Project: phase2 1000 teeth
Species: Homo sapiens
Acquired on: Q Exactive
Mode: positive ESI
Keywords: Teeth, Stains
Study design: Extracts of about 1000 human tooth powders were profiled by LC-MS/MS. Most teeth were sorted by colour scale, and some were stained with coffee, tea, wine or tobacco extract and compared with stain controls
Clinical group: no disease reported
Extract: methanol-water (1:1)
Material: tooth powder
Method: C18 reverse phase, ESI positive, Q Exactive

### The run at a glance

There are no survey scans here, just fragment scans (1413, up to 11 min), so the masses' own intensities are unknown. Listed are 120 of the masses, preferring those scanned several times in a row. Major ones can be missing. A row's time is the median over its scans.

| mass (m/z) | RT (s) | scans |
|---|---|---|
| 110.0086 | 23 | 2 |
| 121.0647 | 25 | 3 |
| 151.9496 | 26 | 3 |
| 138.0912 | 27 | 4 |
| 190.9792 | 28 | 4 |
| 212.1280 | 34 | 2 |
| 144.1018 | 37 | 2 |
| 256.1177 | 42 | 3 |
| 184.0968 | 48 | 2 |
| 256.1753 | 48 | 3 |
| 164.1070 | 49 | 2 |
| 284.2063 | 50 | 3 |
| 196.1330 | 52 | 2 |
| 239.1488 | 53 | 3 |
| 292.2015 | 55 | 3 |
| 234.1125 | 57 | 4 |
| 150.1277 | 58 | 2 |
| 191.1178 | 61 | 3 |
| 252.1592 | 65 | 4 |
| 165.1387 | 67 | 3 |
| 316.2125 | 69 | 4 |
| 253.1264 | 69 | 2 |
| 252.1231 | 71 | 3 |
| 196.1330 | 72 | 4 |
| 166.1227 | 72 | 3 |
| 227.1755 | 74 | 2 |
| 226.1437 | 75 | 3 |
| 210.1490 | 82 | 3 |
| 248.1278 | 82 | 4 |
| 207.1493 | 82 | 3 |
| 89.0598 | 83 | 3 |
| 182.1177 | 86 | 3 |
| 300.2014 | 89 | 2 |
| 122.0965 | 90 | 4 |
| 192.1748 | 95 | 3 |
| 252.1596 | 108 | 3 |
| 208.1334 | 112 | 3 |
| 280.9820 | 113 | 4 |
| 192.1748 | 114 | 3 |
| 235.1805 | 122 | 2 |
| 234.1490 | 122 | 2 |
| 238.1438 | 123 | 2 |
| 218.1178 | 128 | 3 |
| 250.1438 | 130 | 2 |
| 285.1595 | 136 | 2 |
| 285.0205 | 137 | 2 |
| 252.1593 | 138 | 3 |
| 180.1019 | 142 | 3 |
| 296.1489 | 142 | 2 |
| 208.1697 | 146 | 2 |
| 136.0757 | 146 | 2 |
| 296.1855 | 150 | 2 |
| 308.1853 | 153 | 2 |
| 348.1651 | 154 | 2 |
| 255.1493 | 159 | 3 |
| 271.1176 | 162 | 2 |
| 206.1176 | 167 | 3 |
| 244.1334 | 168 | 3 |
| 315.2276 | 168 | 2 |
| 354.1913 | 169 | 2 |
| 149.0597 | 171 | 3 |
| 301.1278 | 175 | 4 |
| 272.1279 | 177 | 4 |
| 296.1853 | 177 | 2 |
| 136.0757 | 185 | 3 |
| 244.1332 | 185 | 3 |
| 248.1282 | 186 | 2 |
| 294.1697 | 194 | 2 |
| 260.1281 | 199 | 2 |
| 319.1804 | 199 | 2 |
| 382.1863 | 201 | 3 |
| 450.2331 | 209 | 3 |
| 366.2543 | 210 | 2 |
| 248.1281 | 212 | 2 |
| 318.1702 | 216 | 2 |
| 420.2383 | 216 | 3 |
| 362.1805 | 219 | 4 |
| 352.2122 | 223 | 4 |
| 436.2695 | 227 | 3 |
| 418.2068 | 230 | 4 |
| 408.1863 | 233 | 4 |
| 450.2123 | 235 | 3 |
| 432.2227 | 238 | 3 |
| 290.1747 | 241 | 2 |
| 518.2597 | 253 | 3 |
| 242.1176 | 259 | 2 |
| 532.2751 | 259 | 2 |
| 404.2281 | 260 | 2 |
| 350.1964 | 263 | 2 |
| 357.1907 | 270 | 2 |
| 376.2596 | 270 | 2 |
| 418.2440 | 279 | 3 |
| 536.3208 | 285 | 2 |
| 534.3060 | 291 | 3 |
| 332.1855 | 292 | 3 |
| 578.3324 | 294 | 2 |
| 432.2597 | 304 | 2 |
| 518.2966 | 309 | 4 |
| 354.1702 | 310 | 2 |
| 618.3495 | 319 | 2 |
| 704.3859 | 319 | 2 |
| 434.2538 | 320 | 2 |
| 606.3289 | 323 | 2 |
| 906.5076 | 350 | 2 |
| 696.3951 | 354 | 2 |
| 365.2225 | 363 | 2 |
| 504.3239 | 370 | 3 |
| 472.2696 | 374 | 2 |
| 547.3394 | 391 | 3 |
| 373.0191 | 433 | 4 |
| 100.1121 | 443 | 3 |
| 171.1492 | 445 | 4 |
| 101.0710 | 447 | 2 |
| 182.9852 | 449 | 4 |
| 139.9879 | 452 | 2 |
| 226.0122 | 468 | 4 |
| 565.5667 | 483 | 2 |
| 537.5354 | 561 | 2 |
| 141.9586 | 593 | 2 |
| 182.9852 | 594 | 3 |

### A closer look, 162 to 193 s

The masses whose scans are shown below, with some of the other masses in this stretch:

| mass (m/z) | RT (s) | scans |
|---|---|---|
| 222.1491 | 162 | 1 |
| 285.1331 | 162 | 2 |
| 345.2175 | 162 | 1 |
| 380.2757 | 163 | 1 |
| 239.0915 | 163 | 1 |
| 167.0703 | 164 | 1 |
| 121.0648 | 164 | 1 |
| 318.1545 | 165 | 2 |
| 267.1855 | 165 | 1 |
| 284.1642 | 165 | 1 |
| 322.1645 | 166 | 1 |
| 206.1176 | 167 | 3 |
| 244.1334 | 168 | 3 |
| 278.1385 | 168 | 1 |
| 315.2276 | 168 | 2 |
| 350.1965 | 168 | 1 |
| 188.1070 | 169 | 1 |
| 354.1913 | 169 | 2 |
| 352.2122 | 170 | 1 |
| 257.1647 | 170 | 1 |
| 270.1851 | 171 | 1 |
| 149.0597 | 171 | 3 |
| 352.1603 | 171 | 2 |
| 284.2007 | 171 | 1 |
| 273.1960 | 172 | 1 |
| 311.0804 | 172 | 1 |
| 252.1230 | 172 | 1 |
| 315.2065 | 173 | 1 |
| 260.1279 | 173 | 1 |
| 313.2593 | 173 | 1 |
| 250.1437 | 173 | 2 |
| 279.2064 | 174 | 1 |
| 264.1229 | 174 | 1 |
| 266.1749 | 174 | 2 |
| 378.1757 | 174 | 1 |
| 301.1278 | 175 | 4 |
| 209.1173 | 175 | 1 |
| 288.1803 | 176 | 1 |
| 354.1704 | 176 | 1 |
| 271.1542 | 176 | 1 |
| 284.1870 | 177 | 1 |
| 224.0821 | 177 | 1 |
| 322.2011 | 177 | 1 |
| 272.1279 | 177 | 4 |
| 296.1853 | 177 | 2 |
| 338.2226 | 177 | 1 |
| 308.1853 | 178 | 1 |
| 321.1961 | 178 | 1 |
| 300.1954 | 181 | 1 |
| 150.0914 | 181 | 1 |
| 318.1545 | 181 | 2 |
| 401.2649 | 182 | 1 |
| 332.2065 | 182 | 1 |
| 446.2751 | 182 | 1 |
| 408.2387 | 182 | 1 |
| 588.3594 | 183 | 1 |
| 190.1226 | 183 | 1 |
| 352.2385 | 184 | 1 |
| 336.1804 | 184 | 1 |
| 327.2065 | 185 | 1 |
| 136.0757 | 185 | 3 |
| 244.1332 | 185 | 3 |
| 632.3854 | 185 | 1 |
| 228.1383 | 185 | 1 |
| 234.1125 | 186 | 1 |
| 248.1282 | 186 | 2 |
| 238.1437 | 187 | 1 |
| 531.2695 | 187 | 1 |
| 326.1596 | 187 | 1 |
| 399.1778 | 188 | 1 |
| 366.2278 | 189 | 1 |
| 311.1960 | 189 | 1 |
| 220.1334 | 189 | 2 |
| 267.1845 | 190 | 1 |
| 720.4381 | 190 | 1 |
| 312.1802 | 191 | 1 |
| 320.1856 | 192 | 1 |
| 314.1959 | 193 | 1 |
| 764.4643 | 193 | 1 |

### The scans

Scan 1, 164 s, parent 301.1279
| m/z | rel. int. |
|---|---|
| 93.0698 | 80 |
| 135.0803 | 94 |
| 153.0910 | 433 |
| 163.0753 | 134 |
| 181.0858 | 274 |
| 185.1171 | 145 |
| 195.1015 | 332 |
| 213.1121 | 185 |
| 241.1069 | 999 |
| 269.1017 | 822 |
Assigned ions: 269.1017 C13H17O6+, 241.1069 C12H17O5+. Likely formula C14H20O7 ([M+H]+, ion C14H21O7+). Confidence 0.96.

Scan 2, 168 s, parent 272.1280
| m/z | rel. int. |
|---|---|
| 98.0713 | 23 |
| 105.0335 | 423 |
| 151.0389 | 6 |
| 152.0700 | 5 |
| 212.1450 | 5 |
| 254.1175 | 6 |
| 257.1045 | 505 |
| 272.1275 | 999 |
Ion formula C16H18NO3+; adduct and structure open. Confidence 0.95.
Possible structures (probability):
  Tembamide, COc1ccc(C(O)CNC(=O)c2ccccc2)cc1 as [M+H]+: 0.08
  2-(4-Methylphenyl)-2-oxoethyl benzoate, Cc1ccc(C(=O)COC(=O)c2ccccc2)cc1 as [M+NH4]+: 0.04
  Illudinine, COc1c2c(c(C(=O)O)c3ccncc13)CC(C)(C)C2 as [M+H]+: 0.04
  other: 0.84

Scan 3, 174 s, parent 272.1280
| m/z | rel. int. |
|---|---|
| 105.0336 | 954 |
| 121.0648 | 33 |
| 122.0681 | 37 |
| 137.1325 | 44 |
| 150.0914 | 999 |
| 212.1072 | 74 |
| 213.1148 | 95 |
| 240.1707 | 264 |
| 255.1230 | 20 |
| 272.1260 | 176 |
Fragment formulas: 212.1072 C14H14NO+, 150.0914 C9H12NO+, 105.0336 C7H5O+. Ion formula C16H18NO3+; adduct and structure open. Confidence 0.94.
Possible structures for C16H17NO3 [M+H]+ (probability):
  Tembamide, COc1ccc(C(O)CNC(=O)c2ccccc2)cc1: 0.14
  other: 0.86

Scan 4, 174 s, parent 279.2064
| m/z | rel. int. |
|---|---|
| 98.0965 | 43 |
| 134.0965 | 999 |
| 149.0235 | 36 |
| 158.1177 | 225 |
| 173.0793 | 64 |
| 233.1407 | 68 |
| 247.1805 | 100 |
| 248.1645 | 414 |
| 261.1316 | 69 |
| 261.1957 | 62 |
Fragments: 261.1957 C16H25N2O+, 248.1645 C15H22NO2+, 247.1805 C15H23N2O+, 158.1177 C8H16NO2+, 134.0965 C9H12N+, 98.0965 C6H12N+. Likely formula C16H26N2O2 ([M+H]+, ion C16H27N2O2+). Confidence 0.92.

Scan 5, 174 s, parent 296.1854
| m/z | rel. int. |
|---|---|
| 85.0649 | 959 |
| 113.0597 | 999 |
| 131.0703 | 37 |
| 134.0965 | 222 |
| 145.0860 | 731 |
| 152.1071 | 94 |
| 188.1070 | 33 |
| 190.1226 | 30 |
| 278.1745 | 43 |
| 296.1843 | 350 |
Fragment formulas: 278.1745 C16H24NO3+, 152.1071 C9H14NO+, 145.0860 C7H13O3+, 134.0965 C9H12N+, 113.0597 C6H9O2+, 85.0649 C5H9O+. Ion formula C16H26NO4+; adduct and structure open. Confidence 0.91.

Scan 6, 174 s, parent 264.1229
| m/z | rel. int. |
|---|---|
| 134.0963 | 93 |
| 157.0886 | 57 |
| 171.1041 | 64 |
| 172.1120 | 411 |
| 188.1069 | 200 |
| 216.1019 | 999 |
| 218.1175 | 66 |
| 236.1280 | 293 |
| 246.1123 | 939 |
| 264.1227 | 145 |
Likely formula C14H17NO4 ([M+H]+, ion C14H18NO4+). Confidence 0.91.

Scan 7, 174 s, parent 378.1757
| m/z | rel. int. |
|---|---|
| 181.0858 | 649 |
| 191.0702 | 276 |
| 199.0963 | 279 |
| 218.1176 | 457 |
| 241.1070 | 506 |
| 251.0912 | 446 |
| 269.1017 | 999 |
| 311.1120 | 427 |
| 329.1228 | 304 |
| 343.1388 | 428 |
Assigned product ions: 269.1017 C13H17O6+, 241.1070 C12H17O5+, 218.1176 C13H16NO2+, 181.0858 C10H13O3+. Tentative composition C16H28NO9+. Confidence 0.80.

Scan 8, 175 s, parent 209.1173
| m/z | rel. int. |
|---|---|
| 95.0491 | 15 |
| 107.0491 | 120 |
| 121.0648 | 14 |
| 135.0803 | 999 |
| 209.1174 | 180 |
Peaks explained: 135.0803 C9H11O+, 107.0491 C7H7O+. Ion formula C12H17O3+; adduct and structure open. Confidence 0.99.

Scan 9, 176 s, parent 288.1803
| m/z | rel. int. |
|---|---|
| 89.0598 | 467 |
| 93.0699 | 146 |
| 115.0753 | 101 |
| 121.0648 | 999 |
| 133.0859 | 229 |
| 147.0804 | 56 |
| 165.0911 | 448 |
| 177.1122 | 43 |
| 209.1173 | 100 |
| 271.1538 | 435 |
Fragments: 271.1538 C14H23O5+, 121.0648 C8H9O+, 89.0598 C4H9O2+. Likely 2-[2-[2-(2-phenoxyethoxy)ethoxy]ethoxy]ethanol, OCCOCCOCCOCCOc1ccccc1 (C14H22O5, [M+NH4]+). Confidence 0.75. Likely class: Phenol ethers.
Possible structures for C14H22O5 [M+NH4]+ (probability):
  2-[2-[2-(2-phenoxyethoxy)ethoxy]ethoxy]ethanol, OCCOCCOCCOCCOc1ccccc1: 0.75
  other: 0.25

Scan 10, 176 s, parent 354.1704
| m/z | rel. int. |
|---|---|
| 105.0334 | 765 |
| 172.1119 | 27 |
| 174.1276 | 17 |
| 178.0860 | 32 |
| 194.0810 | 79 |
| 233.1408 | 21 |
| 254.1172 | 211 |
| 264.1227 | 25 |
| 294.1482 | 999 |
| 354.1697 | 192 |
Peaks explained: 294.1482 C19H20NO2+, 254.1172 C16H16NO2+, 194.0810 C10H12NO3+, 105.0334 C7H5O+. Ion formula C21H24NO4+; adduct and structure open. Confidence 1.00.

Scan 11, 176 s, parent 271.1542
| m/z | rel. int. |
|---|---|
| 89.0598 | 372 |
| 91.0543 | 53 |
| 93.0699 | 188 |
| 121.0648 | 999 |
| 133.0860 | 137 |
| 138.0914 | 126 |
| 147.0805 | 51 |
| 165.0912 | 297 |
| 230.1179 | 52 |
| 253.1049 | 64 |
Comes out with scan 9, and together they fit one molecule, C14H22O5, as [M+NH4]+ there and [M+H]+ here. Peaks explained: 165.0912 C10H13O2+, 121.0648 C8H9O+, 93.0699 C7H9+, 89.0598 C4H9O2+. Likely 2-[2-[2-(2-phenoxyethoxy)ethoxy]ethoxy]ethanol, OCCOCCOCCOCCOc1ccccc1 (C14H22O5, [M+H]+). Confidence 0.75. Likely class: Phenol ethers.
Possible structures for C14H22O5 [M+H]+ (probability):
  2-[2-[2-(2-phenoxyethoxy)ethoxy]ethoxy]ethanol, OCCOCCOCCOCCOc1ccccc1: 0.75
  other: 0.25

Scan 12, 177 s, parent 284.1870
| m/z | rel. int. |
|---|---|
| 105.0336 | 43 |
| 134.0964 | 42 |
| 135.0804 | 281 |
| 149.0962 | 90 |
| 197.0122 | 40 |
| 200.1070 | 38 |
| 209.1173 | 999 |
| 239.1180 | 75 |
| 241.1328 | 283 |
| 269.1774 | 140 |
Fragments: 209.1173 C12H17O3+, 149.0962 C10H13O+, 135.0804 C9H11O+, 134.0964 C9H12N+, 105.0336 C7H5O+. Tentative composition C15H26NO4+. Confidence 0.59.

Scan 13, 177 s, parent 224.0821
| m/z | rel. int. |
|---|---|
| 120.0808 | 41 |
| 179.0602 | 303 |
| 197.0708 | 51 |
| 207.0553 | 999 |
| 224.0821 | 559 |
Fragments: 207.0553 C13H7N2O+, 197.0708 C12H9N2O+, 179.0602 C12H7N2+. Likely phenazine-1-carboxamide, NC(=O)c1cccc2nc3ccccc3nc12 (C13H9N3O, [M+H]+). Confidence 0.86. Likely class: Diazanaphthalenes.
Possible structures for C13H9N3O [M+H]+ (probability):
  phenazine-1-carboxamide, NC(=O)c1cccc2nc3ccccc3nc12: 0.86
  other: 0.14

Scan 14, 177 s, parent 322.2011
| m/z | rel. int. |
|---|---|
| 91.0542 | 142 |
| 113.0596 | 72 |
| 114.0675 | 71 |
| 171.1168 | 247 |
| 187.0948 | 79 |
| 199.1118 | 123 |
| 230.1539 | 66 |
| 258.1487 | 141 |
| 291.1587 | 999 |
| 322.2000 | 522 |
Fragments: 291.1587 C17H23O4+, 258.1487 C16H20NO2+, 230.1539 C15H20NO+, 171.1168 C13H15+, 113.0596 C6H9O2+, 91.0542 C7H7+. Tentative composition C18H28NO4+. Confidence 0.54.

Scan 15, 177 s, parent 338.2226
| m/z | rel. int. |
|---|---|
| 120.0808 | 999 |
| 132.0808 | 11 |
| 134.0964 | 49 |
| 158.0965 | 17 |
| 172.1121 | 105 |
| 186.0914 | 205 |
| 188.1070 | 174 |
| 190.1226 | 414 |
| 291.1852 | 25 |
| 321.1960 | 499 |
Likely formula C21H27N3O ([M+H]+, ion C21H28N3O+). Confidence 0.85.

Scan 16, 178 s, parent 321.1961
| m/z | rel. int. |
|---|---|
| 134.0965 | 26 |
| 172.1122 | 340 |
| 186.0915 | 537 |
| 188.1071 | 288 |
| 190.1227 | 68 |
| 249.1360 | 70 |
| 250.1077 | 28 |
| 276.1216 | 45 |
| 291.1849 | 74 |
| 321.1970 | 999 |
Comes out with scan 15, and the two masses fit one molecule, C21H27N3O, as [M+H]+ there and [M+H-NH3]+ here. That would make the ion C21H25N2O+.

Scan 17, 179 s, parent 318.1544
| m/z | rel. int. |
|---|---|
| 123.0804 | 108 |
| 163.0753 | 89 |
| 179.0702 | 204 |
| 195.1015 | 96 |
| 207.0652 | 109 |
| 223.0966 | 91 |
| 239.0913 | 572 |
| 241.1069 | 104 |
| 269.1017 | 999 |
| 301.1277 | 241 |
Fragments: 269.1017 C13H17O6+, 239.0913 C12H15O5+. Likely formula C14H20O7 ([M+NH4]+, ion C14H24NO7+). Confidence 1.00.

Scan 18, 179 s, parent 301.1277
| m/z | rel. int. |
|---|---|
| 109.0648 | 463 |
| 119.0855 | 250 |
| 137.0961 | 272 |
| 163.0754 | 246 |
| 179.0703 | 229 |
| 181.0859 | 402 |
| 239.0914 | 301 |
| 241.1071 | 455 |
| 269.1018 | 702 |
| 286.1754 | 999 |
Fragments: 269.1018 C13H17O6+, 241.1071 C12H17O5+, 181.0859 C10H13O3+, 109.0648 C7H9O+. Likely formula C14H20O7 ([M+H]+, ion C14H21O7+). Confidence 0.95.

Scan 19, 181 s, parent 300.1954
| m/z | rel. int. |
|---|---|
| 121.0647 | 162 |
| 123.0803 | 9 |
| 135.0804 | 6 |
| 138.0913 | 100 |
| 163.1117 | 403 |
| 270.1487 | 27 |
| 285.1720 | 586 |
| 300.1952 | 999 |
Fragment formulas: 270.1487 C17H20NO2+, 163.1117 C11H15O+, 138.0913 C8H12NO+, 121.0647 C8H9O+. Likely formula C19H25NO2 ([M+H]+, ion C19H26NO2+). Confidence 0.82.

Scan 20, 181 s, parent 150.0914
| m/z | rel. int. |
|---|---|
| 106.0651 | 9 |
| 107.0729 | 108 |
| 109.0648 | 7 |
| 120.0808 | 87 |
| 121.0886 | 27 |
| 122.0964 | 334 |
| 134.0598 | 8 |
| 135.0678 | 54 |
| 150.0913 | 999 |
Neutral losses: CO (carbon monoxide) to 122.0964, CH2O (formaldehyde) to 120.0808. C9H11NO, seen as [M+H]+. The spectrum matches 4-(Dimethylamino)benzaldehyde, CN(C)c1ccc(C=O)cc1 (MSI level 2). The spectrum does not separate it from N-(2,4-Dimethylphenyl)formamide (Cc1ccc(NC=O)c(C)c1).

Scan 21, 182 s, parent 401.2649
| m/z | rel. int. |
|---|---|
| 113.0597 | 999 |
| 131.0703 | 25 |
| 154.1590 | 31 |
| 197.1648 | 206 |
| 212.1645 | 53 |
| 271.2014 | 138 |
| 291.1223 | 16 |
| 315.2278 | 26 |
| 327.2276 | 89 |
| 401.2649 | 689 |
Assigned ions: 271.2014 C14H27N2O3+, 197.1648 C11H21N2O+, 113.0597 C6H9O2+. Likely formula C20H36N2O6 ([M+H]+, ion C20H37N2O6+). Confidence 0.98. Likely class: Carboxylic acids and derivatives.

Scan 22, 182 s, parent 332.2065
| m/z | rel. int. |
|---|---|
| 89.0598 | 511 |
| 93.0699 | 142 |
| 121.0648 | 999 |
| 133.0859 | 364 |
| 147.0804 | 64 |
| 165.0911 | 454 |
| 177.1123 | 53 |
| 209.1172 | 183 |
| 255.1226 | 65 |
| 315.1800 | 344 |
Peaks explained: 165.0911 C10H13O2+, 121.0648 C8H9O+, 89.0598 C4H9O2+. Likely 2-[2-[2-[2-(2-phenoxyethoxy)ethoxy]ethoxy]ethoxy]ethanol, OCCOCCOCCOCCOCCOc1ccccc1 (C16H26O6, [M+NH4]+). Confidence 0.76. Likely class: Phenol ethers.
Possible structures for C16H26O6 [M+NH4]+ (probability):
  2-[2-[2-[2-(2-phenoxyethoxy)ethoxy]ethoxy]ethoxy]ethanol, OCCOCCOCCOCCOCCOc1ccccc1: 0.76
  other: 0.24

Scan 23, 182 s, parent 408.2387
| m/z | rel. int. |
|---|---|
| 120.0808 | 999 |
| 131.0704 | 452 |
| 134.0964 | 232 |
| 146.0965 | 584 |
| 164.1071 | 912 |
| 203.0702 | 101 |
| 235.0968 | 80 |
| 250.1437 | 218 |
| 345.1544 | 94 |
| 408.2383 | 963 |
Fragments: 250.1437 C14H20NO3+, 164.1071 C10H14NO+, 146.0965 C10H12N+, 134.0964 C9H12N+, 131.0704 C6H11O3+, 120.0808 C8H10N+. Tentative composition C22H34NO6+. Confidence 0.54.

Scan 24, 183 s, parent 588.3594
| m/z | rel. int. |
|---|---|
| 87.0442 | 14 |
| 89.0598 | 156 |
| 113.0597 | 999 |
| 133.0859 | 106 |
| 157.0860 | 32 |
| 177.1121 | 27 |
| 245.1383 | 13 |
[M+NH4]+ of C26H50O13; best candidate, uncertain: C=C(C)C(=O)OCCOCCOCCOCCOCCOCCOCCOCCOCCOCCOCCO. Confidence 0.69.
Possible structures for C26H50O13 [M+NH4]+ (probability):
  C=C(C)C(=O)OCCOCCOCCOCCOCCOCCOCCOCCOCCOCCOCCO: 0.69
  other: 0.31

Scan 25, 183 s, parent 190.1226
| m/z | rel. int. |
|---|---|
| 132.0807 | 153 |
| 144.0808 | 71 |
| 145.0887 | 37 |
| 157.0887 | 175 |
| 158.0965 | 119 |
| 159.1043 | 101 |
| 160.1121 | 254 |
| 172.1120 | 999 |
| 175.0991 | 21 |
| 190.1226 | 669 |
Ion formula C12H16NO+; adduct and structure open. Confidence 0.98.

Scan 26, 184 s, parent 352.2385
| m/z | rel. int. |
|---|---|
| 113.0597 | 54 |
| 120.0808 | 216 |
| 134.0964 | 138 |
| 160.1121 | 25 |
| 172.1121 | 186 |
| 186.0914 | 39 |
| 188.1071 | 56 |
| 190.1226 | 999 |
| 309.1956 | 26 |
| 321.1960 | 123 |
Assigned product ions: 321.1960 C21H25N2O+, 190.1226 C12H16NO+, 188.1071 C12H14NO+, 172.1121 C12H14N+, 134.0964 C9H12N+, 120.0808 C8H10N+. Likely formula C22H29N3O ([M+H]+, ion C22H30N3O+). Confidence 0.94.

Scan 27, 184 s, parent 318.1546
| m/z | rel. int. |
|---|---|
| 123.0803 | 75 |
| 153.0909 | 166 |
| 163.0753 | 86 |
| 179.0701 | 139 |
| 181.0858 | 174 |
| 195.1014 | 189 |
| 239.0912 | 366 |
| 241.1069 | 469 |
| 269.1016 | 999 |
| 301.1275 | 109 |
Fragment formulas: 269.1016 C13H17O6+, 241.1069 C12H17O5+, 239.0912 C12H15O5+. Likely formula C14H20O7 ([M+NH4]+, ion C14H24NO7+). Confidence 1.00.

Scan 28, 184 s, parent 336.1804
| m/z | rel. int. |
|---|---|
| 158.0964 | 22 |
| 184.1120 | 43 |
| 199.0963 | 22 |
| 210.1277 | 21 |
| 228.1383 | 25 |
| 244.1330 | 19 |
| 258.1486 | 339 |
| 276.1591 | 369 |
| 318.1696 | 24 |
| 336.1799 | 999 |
Peaks explained: 276.1591 C16H22NO3+, 258.1486 C16H20NO2+, 228.1383 C15H18NO+, 184.1120 C13H14N+. Likely formula C18H25NO5 ([M+H]+, ion C18H26NO5+). Confidence 0.88.
Possible structures for C18H25NO5 [M+H]+ (probability):
  CC(=O)OC1C(CO)C=C2N3CCCC4C(=O)CC1C24C(O)CC3 (in silico): 0.05
  CC(=O)OC1C2CC(=O)C3=CCCN4CCCC32C4(O)CC1(C)O: 0.04
  CC(=O)OC1C(CO)C=C2N3CCCC24C(CC(O)C3)C(=O)CC14 (in silico): 0.04
  other: 0.87

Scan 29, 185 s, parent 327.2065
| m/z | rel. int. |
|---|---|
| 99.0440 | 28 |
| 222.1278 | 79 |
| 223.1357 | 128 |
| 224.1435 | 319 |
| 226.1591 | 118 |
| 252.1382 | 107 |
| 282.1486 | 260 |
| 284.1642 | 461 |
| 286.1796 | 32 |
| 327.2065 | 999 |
Fragment formulas: 284.1642 C18H22NO2+, 282.1486 C18H20NO2+, 226.1591 C16H20N+, 224.1435 C16H18N+. Ion formula C20H27N2O2+; adduct and structure open. Confidence 0.96.

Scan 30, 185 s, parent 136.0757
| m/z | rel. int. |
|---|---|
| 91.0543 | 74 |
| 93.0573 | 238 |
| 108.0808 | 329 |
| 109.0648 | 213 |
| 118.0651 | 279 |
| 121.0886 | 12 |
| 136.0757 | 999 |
Fragments: 118.0651 C8H8N+, 108.0808 C7H10N+. Ion formula C8H10NO+; adduct and structure open. Confidence 1.00. Likely class: Benzene and substituted derivatives.

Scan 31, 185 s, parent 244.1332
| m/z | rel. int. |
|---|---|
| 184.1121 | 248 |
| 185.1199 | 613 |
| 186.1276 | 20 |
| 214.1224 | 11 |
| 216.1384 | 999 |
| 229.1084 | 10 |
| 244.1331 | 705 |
Assigned product ions: 216.1384 C14H18NO+, 184.1121 C13H14N+. Ion formula C15H18NO2+; adduct and structure open. Confidence 0.99.

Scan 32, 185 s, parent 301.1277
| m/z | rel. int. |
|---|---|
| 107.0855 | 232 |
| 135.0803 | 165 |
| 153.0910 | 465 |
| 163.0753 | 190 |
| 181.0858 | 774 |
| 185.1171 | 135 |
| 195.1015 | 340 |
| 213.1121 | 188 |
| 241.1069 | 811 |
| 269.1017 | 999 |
Fragments: 269.1017 C13H17O6+, 241.1069 C12H17O5+, 181.0858 C10H13O3+, 153.0910 C9H13O2+. Likely formula C14H20O7 ([M+H]+, ion C14H21O7+). Confidence 0.97.

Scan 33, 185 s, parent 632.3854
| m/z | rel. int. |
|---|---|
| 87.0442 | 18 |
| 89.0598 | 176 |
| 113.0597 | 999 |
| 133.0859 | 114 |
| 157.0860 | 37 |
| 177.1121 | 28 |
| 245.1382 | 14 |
Fragment formulas: 133.0859 C6H13O3+, 113.0597 C6H9O2+, 89.0598 C4H9O2+. [M+NH4]+ of C28H54O14; best candidate, uncertain: C=C(C)C(=O)OCCOCCOCCOCCOCCOCCOCCOCCOCCOCCOCCOCCO. Confidence 0.62.
Possible structures for C28H54O14 [M+NH4]+ (probability):
  C=C(C)C(=O)OCCOCCOCCOCCOCCOCCOCCOCCOCCOCCOCCOCCO: 0.62
  other: 0.38

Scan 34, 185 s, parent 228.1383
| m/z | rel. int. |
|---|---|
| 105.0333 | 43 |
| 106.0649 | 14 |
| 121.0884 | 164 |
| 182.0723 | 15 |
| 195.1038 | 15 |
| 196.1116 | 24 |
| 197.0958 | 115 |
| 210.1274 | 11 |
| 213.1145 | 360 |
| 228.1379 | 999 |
Fragment formulas: 197.0958 C14H13O+, 105.0333 C7H5O+. Likely formula C15H17NO ([M+H]+, ion C15H18NO+). Confidence 0.78.

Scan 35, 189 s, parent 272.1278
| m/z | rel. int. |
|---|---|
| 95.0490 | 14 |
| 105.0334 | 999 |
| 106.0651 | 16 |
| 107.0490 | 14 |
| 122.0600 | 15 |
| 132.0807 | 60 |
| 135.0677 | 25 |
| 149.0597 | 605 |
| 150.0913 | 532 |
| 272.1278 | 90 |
Assigned ions: 150.0913 C9H12NO+, 149.0597 C9H9O2+, 105.0334 C7H5O+. Likely formula C16H17NO3 ([M+H]+, ion C16H18NO3+). Confidence 0.99. Likely class: Benzene and substituted derivatives.

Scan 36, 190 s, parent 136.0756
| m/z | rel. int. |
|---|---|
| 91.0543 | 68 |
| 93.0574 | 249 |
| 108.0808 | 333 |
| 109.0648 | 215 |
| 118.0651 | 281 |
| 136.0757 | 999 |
Fragment formulas: 118.0651 C8H8N+, 108.0808 C7H10N+. Ion formula C8H10NO+; adduct and structure open. Confidence 1.00. Likely class: Benzene and substituted derivatives.

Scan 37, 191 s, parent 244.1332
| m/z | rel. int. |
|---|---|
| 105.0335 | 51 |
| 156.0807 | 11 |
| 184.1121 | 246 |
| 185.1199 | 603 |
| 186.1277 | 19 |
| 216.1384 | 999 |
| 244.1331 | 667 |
Assigned ions: 216.1384 C14H18NO+, 184.1121 C13H14N+, 105.0335 C7H5O+. Ion formula C15H18NO2+; adduct and structure open. Confidence 0.99.

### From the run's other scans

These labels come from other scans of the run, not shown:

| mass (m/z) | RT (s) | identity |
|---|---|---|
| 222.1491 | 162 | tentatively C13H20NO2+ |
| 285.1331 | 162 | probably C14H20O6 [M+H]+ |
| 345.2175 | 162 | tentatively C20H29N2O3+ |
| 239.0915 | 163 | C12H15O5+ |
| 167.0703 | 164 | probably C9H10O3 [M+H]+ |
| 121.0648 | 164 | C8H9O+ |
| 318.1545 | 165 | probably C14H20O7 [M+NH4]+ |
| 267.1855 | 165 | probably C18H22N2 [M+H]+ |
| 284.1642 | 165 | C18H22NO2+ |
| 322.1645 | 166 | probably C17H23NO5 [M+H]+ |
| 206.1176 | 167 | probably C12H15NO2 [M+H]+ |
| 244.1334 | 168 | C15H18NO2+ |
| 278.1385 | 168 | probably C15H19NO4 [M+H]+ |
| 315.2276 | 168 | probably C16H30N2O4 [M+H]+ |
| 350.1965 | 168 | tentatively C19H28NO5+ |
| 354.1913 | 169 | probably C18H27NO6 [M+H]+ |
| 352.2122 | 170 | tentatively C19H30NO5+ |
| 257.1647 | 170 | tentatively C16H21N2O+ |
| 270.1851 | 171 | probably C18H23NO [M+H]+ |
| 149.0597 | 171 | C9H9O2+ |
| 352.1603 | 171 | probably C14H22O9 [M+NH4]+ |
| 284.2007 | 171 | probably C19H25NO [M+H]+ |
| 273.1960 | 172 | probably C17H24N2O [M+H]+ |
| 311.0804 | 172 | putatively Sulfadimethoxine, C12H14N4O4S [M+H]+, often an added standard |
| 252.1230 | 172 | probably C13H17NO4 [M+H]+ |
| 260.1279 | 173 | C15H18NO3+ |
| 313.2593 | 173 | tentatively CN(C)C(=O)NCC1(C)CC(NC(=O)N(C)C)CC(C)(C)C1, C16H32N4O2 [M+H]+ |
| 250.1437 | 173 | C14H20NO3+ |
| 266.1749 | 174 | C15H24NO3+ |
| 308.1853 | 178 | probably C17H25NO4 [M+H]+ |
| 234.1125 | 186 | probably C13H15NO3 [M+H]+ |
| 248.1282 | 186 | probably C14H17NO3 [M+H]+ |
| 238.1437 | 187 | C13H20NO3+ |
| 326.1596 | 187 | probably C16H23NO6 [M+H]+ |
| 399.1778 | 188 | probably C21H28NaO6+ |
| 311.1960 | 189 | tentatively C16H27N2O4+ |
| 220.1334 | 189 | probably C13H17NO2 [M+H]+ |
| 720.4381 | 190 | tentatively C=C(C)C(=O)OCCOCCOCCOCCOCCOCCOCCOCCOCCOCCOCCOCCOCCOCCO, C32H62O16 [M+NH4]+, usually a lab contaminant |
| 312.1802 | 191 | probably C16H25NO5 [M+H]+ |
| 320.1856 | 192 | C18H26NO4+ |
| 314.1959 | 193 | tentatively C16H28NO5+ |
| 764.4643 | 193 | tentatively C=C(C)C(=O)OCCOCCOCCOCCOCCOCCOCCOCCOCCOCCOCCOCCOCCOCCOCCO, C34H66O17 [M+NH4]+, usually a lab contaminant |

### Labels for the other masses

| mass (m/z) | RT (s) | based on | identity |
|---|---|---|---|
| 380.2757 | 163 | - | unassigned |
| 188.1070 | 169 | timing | probably [M+H-H2O]+ of the molecule that gives 206.1176 (C12H15NO2) |
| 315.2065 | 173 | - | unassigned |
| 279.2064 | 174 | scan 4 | probably C16H26N2O2 [M+H]+ |
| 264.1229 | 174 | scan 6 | probably C14H17NO4 [M+H]+ |
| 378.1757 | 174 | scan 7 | tentatively C16H28NO9+ |
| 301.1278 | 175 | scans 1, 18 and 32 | probably C14H20O7 [M+H]+ |
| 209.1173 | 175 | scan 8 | C12H17O3+ |
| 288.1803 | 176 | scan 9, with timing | probably [M+NH4]+ of the molecule that gives 271.1542 (C14H22O5), usually a lab contaminant |
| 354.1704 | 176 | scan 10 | C21H24NO4+ |
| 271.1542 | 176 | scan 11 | likely 2-[2-[2-(2-phenoxyethoxy)ethoxy]ethoxy]ethanol, C14H22O5 [M+H]+, usually a lab contaminant |
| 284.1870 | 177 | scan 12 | tentatively C15H26NO4+ |
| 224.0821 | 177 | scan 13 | likely phenazine-1-carboxamide, C13H9N3O [M+H]+ |
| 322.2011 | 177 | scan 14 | tentatively C18H28NO4+ |
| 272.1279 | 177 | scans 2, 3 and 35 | probably C16H17NO3 [M+H]+ |
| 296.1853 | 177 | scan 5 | C16H26NO4+ |
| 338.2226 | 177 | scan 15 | probably C21H27N3O [M+H]+ |
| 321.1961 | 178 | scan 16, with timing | probably [M+H-NH3]+ of the molecule that gives 338.2226 (C21H27N3O) |
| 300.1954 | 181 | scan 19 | probably C19H25NO2 [M+H]+ |
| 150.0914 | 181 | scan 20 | putatively 4-(Dimethylamino)benzaldehyde or an isomer, C9H11NO [M+H]+, usually a lab contaminant |
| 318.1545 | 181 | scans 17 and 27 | probably C14H20O7 [M+NH4]+ |
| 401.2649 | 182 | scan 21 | probably C20H36N2O6 [M+H]+ |
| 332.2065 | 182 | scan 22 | likely 2-[2-[2-[2-(2-phenoxyethoxy)ethoxy]ethoxy]ethoxy]ethanol, C16H26O6 [M+NH4]+, usually a lab contaminant |
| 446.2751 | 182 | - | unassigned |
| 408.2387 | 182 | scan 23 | tentatively C22H34NO6+ |
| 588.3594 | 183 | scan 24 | tentatively C=C(C)C(=O)OCCOCCOCCOCCOCCOCCOCCOCCOCCOCCOCCO, C26H50O13 [M+NH4]+, usually a lab contaminant |
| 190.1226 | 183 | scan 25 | C12H16NO+ |
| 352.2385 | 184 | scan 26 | probably C22H29N3O [M+H]+ |
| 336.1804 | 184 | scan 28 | probably C18H25NO5 [M+H]+ |
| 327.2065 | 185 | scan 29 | C20H27N2O2+ |
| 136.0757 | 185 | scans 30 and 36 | C8H10NO+ |
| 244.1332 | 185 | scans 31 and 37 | C15H18NO2+ |
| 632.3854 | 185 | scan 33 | tentatively C=C(C)C(=O)OCCOCCOCCOCCOCCOCCOCCOCCOCCOCCOCCOCCO, C28H54O14 [M+NH4]+, usually a lab contaminant |
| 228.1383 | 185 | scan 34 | probably C15H17NO [M+H]+ |
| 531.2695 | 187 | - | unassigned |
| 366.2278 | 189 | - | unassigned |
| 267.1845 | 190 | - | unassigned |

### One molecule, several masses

- At 167 s, 2 masses probably come from one molecule, C12H15NO2: 206.1176 [M+H]+ and 188.1070 [M+H-H2O]+.
- At 176 s, 2 masses probably come from one molecule, likely 2-[2-[2-(2-phenoxyethoxy)ethoxy]ethoxy]ethanol (C14H22O5), usually a lab contaminant: 271.1542 [M+H]+ and 288.1803 [M+NH4]+.
- At 177 s, 2 masses probably come from one molecule, C21H27N3O: 338.2226 [M+H]+ and 321.1961 [M+H-NH3]+.